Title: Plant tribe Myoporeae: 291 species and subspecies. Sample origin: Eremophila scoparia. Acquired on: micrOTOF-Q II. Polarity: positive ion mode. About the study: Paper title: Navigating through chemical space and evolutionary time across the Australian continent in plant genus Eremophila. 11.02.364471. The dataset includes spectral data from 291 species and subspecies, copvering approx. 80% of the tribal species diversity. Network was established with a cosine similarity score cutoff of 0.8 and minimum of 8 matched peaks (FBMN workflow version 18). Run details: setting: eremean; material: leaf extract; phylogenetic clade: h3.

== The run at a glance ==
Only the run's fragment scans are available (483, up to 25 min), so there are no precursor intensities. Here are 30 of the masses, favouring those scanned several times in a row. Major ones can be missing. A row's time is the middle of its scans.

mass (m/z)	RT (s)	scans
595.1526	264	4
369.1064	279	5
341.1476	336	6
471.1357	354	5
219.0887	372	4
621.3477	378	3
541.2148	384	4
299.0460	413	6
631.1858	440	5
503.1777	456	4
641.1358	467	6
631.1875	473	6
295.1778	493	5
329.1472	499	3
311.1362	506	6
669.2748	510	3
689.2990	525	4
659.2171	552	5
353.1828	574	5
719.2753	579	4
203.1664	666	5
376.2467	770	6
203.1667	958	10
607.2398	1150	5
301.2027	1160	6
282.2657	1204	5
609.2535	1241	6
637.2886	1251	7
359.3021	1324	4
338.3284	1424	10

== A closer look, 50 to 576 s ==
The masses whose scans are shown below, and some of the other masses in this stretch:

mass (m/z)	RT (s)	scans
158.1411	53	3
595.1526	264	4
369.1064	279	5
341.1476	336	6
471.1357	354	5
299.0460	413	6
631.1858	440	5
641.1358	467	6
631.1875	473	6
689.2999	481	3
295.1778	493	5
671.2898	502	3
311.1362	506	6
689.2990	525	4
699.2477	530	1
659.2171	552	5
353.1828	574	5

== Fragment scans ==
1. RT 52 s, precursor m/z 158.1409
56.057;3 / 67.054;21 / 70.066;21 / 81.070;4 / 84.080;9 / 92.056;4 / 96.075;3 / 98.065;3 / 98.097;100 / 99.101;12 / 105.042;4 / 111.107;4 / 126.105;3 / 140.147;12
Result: Likely formula C6H15N5 ([M+H]+, ion C6H16N5+).

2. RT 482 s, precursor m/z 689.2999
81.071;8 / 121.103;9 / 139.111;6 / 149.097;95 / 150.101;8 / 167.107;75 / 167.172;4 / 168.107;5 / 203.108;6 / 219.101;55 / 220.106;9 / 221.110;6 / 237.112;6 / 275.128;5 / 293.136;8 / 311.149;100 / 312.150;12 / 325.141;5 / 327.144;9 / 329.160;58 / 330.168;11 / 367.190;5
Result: Best ion formula, uncertain: C32H49O16+.
Annotated peaks: 367.190 C23H27O4+ | 329.160 C16H25O7+ | 327.144 C16H23O7+ | 325.141 C20H21O4+ | 311.149 C16H23O6+ | 293.136 C16H21O5+ | 275.128 C16H19O4+ | 237.112 C13H17O4+ | 219.101 C13H15O3+ | 203.108 C13H15O2+ | 167.107 C10H15O2+ | 149.097 C10H13O+ | 139.111 C9H15O+ | 121.103 C9H13+ | 81.071 C6H9+

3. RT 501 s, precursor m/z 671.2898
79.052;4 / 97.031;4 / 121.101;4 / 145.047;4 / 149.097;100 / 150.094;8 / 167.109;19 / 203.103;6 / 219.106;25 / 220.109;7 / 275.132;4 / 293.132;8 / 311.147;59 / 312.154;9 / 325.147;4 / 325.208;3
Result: Best ion formula, uncertain: C32H47O15+. This ion alone may not settle the call.
Annotated peaks: 311.147 C16H23O6+ | 293.132 C23H17+ | 149.097 C10H13O+ | 121.101 C9H13+

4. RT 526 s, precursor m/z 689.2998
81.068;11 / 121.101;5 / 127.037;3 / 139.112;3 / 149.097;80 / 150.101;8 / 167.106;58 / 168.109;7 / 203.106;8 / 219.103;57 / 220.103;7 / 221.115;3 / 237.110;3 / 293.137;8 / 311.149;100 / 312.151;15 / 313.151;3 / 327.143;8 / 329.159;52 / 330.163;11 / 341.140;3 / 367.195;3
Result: Best ion formula, uncertain: C32H49O16+.
Annotated peaks: 329.159 C16H25O7+ | 327.143 C16H23O7+ | 311.149 C16H23O6+ | 293.137 C16H21O5+ | 219.103 C13H15O3+ | 203.106 C13H15O2+ | 167.106 C10H15O2+ | 149.097 C10H13O+ | 121.101 C9H13+ | 81.068 C6H9+

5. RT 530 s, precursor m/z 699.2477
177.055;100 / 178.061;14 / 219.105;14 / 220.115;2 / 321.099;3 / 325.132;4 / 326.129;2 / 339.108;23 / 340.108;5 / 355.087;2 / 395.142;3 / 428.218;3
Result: Best ion formula, uncertain: C32H43O17+.
Annotated peaks: 339.108 C16H19O8+ | 177.055 C10H9O3+

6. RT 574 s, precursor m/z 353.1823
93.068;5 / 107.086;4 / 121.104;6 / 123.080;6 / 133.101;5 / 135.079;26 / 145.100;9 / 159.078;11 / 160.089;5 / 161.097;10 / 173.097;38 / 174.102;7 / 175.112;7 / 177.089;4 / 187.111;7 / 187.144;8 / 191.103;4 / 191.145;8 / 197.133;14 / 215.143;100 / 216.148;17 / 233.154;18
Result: Best ion formula, uncertain: C16H25N4O5+. This spectrum alone may not be enough to confirm it.
Annotated peaks: 191.145 C13H19O+ | 191.103 C7H15N2O4+ | 187.144 C9H19N2O2+ | 187.111 C13H15O+ | 175.112 C12H15O+ | 173.097 C12H13O+ | 161.097 C11H13O+ | 159.078 C6H11N2O3+ | 145.100 C11H13+ | 135.079 C9H11O+ | 133.101 C10H13+ | 123.080 C8H11O+ | 107.086 C8H11+

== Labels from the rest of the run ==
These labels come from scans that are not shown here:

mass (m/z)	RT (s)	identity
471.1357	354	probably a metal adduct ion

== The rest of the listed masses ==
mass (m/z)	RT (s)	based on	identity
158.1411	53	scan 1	probably C6H15N5 [M+H]+
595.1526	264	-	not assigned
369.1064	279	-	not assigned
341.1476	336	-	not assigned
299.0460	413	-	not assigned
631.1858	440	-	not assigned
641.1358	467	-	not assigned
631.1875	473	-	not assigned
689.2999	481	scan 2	tentatively C32H49O16+
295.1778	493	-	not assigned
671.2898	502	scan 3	tentatively C32H47O15+
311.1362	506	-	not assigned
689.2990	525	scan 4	tentatively C32H49O16+
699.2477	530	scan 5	tentatively C32H43O17+
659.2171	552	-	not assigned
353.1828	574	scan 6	tentatively C16H25N4O5+